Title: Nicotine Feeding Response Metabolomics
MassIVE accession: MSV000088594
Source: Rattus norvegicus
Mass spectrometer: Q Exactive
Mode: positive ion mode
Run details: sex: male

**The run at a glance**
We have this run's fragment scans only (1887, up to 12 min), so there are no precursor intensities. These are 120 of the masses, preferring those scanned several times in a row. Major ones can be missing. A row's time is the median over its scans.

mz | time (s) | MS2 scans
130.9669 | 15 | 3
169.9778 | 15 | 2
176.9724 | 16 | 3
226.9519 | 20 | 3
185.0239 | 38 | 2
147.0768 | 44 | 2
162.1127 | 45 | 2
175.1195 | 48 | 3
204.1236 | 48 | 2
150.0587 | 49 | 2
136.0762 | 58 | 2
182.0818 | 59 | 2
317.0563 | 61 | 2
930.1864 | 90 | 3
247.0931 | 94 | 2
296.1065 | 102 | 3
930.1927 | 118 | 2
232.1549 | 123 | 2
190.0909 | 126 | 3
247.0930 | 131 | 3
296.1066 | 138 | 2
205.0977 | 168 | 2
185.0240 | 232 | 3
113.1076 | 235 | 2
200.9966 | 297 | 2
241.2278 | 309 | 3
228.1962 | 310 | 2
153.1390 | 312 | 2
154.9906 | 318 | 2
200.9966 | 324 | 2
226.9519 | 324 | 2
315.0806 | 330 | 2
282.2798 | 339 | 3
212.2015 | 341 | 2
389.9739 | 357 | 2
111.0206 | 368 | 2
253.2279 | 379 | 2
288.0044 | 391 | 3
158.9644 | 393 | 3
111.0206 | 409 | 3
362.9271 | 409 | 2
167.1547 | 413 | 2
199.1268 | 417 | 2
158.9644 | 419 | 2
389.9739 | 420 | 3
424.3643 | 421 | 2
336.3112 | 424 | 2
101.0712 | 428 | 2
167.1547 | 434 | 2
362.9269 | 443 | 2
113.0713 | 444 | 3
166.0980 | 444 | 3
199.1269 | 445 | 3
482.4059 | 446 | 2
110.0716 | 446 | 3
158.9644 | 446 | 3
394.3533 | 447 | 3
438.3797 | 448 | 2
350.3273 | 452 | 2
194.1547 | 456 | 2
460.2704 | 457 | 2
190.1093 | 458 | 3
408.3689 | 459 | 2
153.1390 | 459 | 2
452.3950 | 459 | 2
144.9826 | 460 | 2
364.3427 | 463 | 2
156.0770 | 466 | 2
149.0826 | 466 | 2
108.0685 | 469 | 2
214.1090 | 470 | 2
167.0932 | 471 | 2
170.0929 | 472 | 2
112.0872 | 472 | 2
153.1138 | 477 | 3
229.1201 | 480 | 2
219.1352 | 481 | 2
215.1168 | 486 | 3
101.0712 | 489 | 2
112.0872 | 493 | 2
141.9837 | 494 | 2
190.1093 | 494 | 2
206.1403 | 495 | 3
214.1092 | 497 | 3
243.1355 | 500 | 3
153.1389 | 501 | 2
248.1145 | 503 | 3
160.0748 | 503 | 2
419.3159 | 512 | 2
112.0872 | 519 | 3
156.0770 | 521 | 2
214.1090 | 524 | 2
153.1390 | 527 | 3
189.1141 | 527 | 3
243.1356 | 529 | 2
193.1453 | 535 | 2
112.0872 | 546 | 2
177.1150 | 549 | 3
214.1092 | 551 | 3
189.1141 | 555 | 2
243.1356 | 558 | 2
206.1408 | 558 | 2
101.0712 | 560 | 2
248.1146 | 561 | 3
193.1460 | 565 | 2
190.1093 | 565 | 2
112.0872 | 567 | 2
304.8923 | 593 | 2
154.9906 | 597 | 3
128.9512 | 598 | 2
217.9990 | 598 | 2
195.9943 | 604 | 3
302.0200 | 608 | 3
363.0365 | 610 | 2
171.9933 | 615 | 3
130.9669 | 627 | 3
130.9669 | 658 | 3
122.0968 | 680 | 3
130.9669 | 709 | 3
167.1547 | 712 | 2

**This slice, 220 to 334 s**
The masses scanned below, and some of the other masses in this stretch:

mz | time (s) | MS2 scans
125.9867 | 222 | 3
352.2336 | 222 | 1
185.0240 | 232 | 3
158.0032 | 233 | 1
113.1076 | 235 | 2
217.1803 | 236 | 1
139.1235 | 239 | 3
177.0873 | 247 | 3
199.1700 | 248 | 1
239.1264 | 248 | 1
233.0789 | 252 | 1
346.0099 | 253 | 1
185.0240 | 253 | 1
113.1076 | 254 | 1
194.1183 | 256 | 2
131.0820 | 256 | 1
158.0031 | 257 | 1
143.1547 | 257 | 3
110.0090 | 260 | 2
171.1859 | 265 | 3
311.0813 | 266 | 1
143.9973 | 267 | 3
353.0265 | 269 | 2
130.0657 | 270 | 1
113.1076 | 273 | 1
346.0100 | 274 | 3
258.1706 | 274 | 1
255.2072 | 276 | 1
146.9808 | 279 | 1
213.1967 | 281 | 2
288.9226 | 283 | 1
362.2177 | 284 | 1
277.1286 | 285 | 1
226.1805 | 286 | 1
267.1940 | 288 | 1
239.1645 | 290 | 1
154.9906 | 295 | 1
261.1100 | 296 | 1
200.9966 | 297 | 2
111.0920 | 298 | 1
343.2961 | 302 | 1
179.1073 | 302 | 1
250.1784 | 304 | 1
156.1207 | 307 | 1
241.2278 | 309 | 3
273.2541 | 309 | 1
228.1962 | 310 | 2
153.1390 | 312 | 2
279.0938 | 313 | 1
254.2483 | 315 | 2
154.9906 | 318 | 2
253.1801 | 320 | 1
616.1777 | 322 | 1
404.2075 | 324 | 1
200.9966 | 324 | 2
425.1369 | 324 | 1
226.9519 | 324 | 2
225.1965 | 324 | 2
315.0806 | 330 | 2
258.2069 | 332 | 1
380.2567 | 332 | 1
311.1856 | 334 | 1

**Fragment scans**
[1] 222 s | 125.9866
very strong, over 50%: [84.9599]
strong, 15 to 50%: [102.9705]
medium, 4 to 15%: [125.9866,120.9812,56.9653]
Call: Likely calcium adduct ion: CaC3H4NO2+.

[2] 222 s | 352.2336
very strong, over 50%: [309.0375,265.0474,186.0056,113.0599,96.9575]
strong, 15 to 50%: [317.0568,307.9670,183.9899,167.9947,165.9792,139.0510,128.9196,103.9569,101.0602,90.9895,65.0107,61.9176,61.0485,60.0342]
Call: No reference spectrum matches. Formula: undetermined. Low-mass fragments fit 139.0510 C6H7N2O2+, 113.0599 C6H9O2+, 101.0602 C5H9O2+.

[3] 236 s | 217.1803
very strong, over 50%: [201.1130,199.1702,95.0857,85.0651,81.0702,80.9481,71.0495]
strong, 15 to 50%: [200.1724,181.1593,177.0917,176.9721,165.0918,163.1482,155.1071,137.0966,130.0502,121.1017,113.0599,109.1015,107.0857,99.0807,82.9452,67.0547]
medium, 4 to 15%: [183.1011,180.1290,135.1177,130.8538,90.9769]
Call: C12H25O3+; most likely C12H24O3 as [M+H]+. No structure assigned.
Peak assignments: 199.1702 C12H23O2+; 181.1593 C12H21O+; 163.1482 C12H19+; 155.1071 C9H15O2+; 137.0966 C9H13O+; 135.1177 C10H15+; 121.1017 C9H13+; 113.0599 C6H9O2+; 109.1015 C8H13+; 107.0857 C8H11+; 99.0807 C6H11O+; 95.0857 C7H11+; 85.0651 C5H9O+; 81.0702 C6H9+; 71.0495 C4H7O+; 67.0547 C5H7+

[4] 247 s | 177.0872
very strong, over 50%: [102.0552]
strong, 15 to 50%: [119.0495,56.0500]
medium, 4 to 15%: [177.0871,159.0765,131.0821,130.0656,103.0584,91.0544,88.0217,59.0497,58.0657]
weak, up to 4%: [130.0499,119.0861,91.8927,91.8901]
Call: Likely Ethylenediaminediacetic acid, O=C(O)CNCCNCC(=O)O (C6H12N2O4, [M+H]+).
Candidates for C6H12N2O4 [M+H]+, with the chance of each: Ethylenediaminediacetic acid, O=C(O)CNCCNCC(=O)O: 71%; 2-[2-aminoethyl(carboxymethyl)amino]acetic acid, NCCN(CC(=O)O)CC(=O)O: 11%; not listed: 18%
Peak assignments: 177.0871 precursor; 159.0765 C6H11N2O3+; 131.0821 C5H11N2O2+; 102.0552 C4H8NO2+ (*CCNCC(=O)O); 59.0497 C3H7O+; 58.0657 C3H8N+; 56.0500 C3H6N+

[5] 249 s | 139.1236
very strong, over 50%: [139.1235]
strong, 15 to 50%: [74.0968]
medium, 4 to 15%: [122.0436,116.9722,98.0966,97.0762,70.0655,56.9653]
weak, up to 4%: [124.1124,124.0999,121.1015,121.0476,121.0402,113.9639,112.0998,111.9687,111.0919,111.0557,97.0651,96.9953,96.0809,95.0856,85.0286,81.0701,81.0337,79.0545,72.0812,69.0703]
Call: Best ion formula, uncertain: C8H15N2+. This spectrum alone may not be enough to confirm it.
Peak assignments: 139.1235 precursor; 111.0919 C6H11N2+; 98.0966 C6H12N+; 97.0762 C5H9N2+; 96.0809 C6H10N+; 95.0856 C7H11+; 81.0701 C6H9+; 79.0545 C6H7+; 74.0968 C4H12N+; 72.0812 C4H10N+; 70.0655 C4H8N+; 69.0703 C5H9+

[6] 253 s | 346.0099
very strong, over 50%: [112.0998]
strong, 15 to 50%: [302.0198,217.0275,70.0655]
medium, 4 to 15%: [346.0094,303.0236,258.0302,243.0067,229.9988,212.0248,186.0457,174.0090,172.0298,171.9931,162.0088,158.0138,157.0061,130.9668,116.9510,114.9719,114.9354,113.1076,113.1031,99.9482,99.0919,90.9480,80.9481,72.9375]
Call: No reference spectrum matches. Formula: undetermined. Neutral losses: CO2 to 302.0198. Low-mass fragments fit 113.1076 C6H13N2+, 99.0919 C5H11N2+, 70.0655 C4H8N+.

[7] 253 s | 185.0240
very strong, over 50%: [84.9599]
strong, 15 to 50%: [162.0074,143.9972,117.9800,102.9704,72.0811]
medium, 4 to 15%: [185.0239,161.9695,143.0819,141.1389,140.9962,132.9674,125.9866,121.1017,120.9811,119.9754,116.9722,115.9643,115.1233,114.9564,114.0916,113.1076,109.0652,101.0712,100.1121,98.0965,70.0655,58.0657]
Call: Likely inorganic or metal-containing ion. A better scan would help confirm this.

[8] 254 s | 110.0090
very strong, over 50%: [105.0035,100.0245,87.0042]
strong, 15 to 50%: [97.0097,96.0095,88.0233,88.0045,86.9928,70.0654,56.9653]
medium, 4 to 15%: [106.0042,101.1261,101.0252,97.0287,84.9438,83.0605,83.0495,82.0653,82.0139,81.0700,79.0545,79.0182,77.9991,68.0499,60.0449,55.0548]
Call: Likely magnesium adduct ion: MgC3H4NO2+.

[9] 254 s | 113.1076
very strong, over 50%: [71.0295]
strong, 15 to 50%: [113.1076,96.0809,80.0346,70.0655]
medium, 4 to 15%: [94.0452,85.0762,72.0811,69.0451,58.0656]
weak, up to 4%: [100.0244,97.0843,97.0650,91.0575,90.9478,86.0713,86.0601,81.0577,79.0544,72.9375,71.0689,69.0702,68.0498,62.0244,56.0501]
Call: C6H13N2+; most likely C6H12N2 as [M+H]+. No structure assigned.

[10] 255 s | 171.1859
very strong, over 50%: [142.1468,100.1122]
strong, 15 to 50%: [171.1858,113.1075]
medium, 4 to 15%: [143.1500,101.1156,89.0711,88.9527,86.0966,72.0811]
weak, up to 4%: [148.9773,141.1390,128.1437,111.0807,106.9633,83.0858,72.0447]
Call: C10H23N2+; most likely C10H22N2 as [M+H]+. No structure assigned.
Candidates for C10H22N2 [M+H]+, with the chance of each: N,N,N',N'-tetraethylethene-1,2-diamine, CCN(C=CN(CC)CC)CC: 15%; not listed: 85%
Peak assignments: 171.1858 precursor; 113.1075 C6H13N2+; 100.1122 C6H14N+; 86.0966 C5H12N+; 72.0811 C4H10N+

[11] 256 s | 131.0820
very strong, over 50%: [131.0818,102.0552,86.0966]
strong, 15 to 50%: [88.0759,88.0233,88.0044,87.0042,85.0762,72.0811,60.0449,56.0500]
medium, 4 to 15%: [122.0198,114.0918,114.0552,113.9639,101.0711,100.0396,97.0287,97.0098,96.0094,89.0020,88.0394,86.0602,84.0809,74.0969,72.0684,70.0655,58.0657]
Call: C5H11N2O2+; most likely C5H10N2O2 as [M+H]+. No structure assigned.

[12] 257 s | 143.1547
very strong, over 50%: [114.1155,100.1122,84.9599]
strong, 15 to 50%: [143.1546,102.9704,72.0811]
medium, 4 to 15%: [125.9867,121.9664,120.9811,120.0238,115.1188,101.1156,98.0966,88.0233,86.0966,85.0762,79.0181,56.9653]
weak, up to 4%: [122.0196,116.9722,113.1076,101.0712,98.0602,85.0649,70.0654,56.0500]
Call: C8H19N2+; most likely C8H18N2 as [M+H]+. No structure assigned.
Peak assignments: 143.1546 precursor; 100.1122 C6H14N+; 98.0966 C6H12N+; 86.0966 C5H12N+; 85.0762 C4H9N2+; 72.0811 C4H10N+

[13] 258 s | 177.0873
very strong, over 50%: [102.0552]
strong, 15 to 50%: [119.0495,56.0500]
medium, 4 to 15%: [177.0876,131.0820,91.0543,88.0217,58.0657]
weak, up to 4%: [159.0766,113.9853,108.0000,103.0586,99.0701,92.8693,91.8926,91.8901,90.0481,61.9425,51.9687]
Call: The ion is C6H13N2O4+. Another ion of the same compound would help confirm this.
Peak assignments: 177.0876 precursor; 131.0820 C5H11N2O2+; 102.0552 C4H8NO2+; 58.0657 C3H8N+; 56.0500 C3H6N+

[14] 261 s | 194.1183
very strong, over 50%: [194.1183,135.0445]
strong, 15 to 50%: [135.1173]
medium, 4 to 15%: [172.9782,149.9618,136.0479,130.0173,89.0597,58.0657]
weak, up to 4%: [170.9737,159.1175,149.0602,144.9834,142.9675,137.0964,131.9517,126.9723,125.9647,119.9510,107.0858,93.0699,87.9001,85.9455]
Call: Best ion formula, uncertain: C11H16NO2+.
Candidates for C11H16NO2 [M]+, with the chance of each: (3-carboxyphenyl)methyl-trimethylazanium, C[N+](C)(C)Cc1cccc(C(=O)O)c1: 47%; (4-carboxyphenyl)methyl-trimethylazanium, C[N+](C)(C)Cc1ccc(C(=O)O)cc1: 5%; not listed: 48%
Peak assignments: 194.1183 precursor; 149.0602 C9H9O2+; 135.1173 C10H15+; 135.0445 C8H7O2+; 107.0858 C8H11+; 93.0699 C7H9+; 58.0657 C3H8N+

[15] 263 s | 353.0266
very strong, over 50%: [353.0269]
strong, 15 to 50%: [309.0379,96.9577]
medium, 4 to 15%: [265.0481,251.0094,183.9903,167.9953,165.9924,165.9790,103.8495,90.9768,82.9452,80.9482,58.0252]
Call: Likely inorganic or metal-containing ion. A better scan would help confirm this.

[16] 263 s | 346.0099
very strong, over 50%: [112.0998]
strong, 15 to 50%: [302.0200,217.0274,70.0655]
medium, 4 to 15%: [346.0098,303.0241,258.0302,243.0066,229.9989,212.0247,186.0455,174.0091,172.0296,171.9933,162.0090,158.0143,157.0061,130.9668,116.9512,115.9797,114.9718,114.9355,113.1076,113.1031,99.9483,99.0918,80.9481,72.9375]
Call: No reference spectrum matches. Formula: undetermined. Neutral losses: CO2 to 302.0200. Low-mass fragments fit 113.1076 C6H13N2+, 99.0918 C5H11N2+, 70.0655 C4H8N+.

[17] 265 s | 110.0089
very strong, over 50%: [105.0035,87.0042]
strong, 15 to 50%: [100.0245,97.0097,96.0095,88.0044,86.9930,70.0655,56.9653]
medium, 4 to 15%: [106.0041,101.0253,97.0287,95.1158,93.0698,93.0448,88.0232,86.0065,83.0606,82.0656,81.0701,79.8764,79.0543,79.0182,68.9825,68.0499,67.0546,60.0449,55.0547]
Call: Likely magnesium adduct ion: MgC3H4NO2+.

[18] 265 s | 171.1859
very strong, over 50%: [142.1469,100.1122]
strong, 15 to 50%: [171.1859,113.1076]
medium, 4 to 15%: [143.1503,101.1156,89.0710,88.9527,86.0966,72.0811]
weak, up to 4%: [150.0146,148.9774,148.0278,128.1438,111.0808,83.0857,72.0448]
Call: C10H23N2+; most likely C10H22N2 as [M+H]+. No structure assigned.
Candidates for C10H22N2 [M+H]+, with the chance of each: N,N,N',N'-tetraethylethene-1,2-diamine, CCN(C=CN(CC)CC)CC: 15%; not listed: 85%
Peak assignments: 171.1859 precursor; 113.1076 C6H13N2+; 100.1122 C6H14N+; 86.0966 C5H12N+; 72.0811 C4H10N+

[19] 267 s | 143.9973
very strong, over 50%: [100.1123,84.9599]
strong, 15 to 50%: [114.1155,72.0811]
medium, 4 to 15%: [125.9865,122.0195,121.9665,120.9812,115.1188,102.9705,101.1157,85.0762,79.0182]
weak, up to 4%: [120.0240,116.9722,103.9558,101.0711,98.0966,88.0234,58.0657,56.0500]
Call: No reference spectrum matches. Formula: undetermined. Low-mass fragments fit 79.0182 C5H3O+.

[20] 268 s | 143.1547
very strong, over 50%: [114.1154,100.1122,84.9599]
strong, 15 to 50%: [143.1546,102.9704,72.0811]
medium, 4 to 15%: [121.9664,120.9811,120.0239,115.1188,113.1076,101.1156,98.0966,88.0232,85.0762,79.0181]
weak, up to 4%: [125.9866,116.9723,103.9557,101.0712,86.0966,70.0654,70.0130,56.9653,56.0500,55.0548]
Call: C8H19N2+; most likely C8H18N2 as [M+H]+. No structure assigned.
Peak assignments: 143.1546 precursor; 113.1076 C6H13N2+; 100.1122 C6H14N+; 98.0966 C6H12N+; 85.0762 C4H9N2+; 72.0811 C4H10N+

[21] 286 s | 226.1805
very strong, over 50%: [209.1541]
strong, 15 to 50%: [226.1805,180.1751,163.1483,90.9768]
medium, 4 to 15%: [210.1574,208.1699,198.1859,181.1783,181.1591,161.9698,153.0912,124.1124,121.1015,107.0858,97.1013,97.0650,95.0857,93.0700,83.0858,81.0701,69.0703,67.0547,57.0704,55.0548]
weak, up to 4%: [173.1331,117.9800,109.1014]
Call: The ion is C13H24NO2+.
Peak assignments: 226.1805 precursor; 209.1541 C13H21O2+; 208.1699 C13H22NO+; 198.1859 C12H24NO+; 181.1591 C12H21O+; 180.1751 C12H22N+; 163.1483 C12H19+; 153.0912 C9H13O2+; 124.1124 C8H14N+; 121.1015 C9H13+; 107.0858 C8H11+; 97.1013 C7H13+; 97.0650 C6H9O+; 95.0857 C7H11+; 93.0700 C7H9+; 83.0858 C6H11+; 81.0701 C6H9+; 69.0703 C5H9+; 67.0547 C5H7+; 57.0704 C4H9+; 55.0548 C4H7+

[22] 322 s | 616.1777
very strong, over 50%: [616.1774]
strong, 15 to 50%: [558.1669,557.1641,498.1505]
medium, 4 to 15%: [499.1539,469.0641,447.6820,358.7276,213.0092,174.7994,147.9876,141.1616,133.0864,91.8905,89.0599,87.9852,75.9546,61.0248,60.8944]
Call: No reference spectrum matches. Formula: undetermined. Low-mass fragments fit 133.0864 C6H13O3+, 89.0599 C4H9O2+.

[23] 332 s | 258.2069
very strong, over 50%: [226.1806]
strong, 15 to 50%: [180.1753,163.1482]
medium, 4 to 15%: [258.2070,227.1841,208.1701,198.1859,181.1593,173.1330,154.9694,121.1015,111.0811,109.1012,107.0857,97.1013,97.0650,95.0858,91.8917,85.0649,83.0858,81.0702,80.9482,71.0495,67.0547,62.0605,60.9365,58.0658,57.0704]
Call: C14H28NO3+; most likely C14H27NO3 as [M+H]+. No structure assigned.
Candidates for C14H27NO3 [M+H]+, with the chance of each: COC(=O)CCCCCCCCCCCC(N)=O (in silico): 9%; 14-amino-14-oxotetradecanoic acid, NC(=O)CCCCCCCCCCCCC(=O)O (in silico): 3%; not listed: 88%
Peak assignments: 258.2070 precursor; 226.1806 C13H24NO2+; 208.1701 C13H22NO+; 198.1859 C12H24NO+; 181.1593 C12H21O+; 180.1753 C12H22N+; 173.1330 C13H17+; 163.1482 C12H19+; 121.1015 C9H13+; 111.0811 C7H11O+; 109.1012 C8H13+; 107.0857 C8H11+; 97.1013 C7H13+; 97.0650 C6H9O+; 95.0858 C7H11+; 85.0649 C5H9O+; 83.0858 C6H11+; 81.0702 C6H9+; 71.0495 C4H7O+; 67.0547 C5H7+; 62.0605 C2H8NO+; 58.0658 C3H8N+; 57.0704 C4H9+

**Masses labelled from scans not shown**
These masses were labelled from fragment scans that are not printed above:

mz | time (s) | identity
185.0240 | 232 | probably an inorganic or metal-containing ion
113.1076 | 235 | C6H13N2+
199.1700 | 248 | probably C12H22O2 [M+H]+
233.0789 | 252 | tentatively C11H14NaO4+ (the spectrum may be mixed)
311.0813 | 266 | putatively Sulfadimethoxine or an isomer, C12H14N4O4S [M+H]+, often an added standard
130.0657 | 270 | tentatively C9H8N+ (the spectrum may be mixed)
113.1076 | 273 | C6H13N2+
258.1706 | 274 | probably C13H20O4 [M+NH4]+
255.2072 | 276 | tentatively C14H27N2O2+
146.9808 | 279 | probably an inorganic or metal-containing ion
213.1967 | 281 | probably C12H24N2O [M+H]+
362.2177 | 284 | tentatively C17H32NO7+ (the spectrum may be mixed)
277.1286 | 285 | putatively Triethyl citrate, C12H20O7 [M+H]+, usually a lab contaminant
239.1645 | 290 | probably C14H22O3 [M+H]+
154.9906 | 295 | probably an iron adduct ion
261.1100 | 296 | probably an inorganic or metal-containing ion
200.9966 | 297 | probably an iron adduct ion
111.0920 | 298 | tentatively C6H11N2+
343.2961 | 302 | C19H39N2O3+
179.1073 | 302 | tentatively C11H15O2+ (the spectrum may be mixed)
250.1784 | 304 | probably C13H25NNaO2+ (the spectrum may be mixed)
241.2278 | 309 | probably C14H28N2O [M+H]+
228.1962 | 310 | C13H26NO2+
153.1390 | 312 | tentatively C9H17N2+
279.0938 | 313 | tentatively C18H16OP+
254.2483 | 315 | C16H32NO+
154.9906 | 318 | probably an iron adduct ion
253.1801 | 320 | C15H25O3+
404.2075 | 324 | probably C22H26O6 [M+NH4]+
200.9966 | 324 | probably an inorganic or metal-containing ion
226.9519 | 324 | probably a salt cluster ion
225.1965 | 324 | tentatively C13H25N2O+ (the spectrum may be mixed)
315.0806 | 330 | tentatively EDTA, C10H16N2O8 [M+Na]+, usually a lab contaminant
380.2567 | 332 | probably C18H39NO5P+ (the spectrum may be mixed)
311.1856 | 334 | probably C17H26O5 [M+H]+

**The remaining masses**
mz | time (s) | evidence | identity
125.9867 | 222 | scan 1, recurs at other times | probably a calcium adduct ion (perhaps background, or a peak's tail)
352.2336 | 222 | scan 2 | unlabelled
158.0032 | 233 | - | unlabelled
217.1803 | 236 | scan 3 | probably C12H24O3 [M+H]+
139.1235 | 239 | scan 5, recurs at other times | tentatively C8H15N2+ (perhaps background, or a peak's tail)
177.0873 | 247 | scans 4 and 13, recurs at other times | likely Ethylenediaminediacetic acid, C6H12N2O4 [M+H]+ (perhaps background, or a peak's tail)
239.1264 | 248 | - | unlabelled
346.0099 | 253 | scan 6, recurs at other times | unlabelled (perhaps background, or a peak's tail)
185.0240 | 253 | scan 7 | probably an inorganic or metal-containing ion
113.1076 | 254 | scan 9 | probably C6H12N2 [M+H]+
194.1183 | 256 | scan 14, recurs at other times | tentatively C11H16NO2+ (perhaps background, or a peak's tail)
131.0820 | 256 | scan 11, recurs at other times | probably C5H10N2O2 [M+H]+ (perhaps background, or a peak's tail)
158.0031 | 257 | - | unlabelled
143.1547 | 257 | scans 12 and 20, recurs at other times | probably C8H18N2 [M+H]+ (perhaps background, or a peak's tail)
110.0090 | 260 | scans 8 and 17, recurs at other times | probably a magnesium adduct ion (perhaps background, or a peak's tail)
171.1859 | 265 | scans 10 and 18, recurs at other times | probably C10H22N2 [M+H]+ (perhaps background, or a peak's tail)
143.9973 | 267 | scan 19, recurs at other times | unlabelled (perhaps background, or a peak's tail)
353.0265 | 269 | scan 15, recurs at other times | probably an inorganic or metal-containing ion (perhaps background, or a peak's tail)
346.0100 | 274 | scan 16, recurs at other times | unlabelled (perhaps background, or a peak's tail)
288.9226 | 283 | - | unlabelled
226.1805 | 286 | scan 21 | C13H24NO2+
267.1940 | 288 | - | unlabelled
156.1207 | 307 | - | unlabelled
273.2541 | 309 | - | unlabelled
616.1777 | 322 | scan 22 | unlabelled
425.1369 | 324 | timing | probably [M+K]+ of the molecule that gives 404.2075 (C22H26O6)
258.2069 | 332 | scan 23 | probably C14H27NO3 [M+H]+

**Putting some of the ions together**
- At 324 s, 2 masses probably come from one molecule, C22H26O6: 404.2075 [M+NH4]+ and 425.1369 [M+K]+.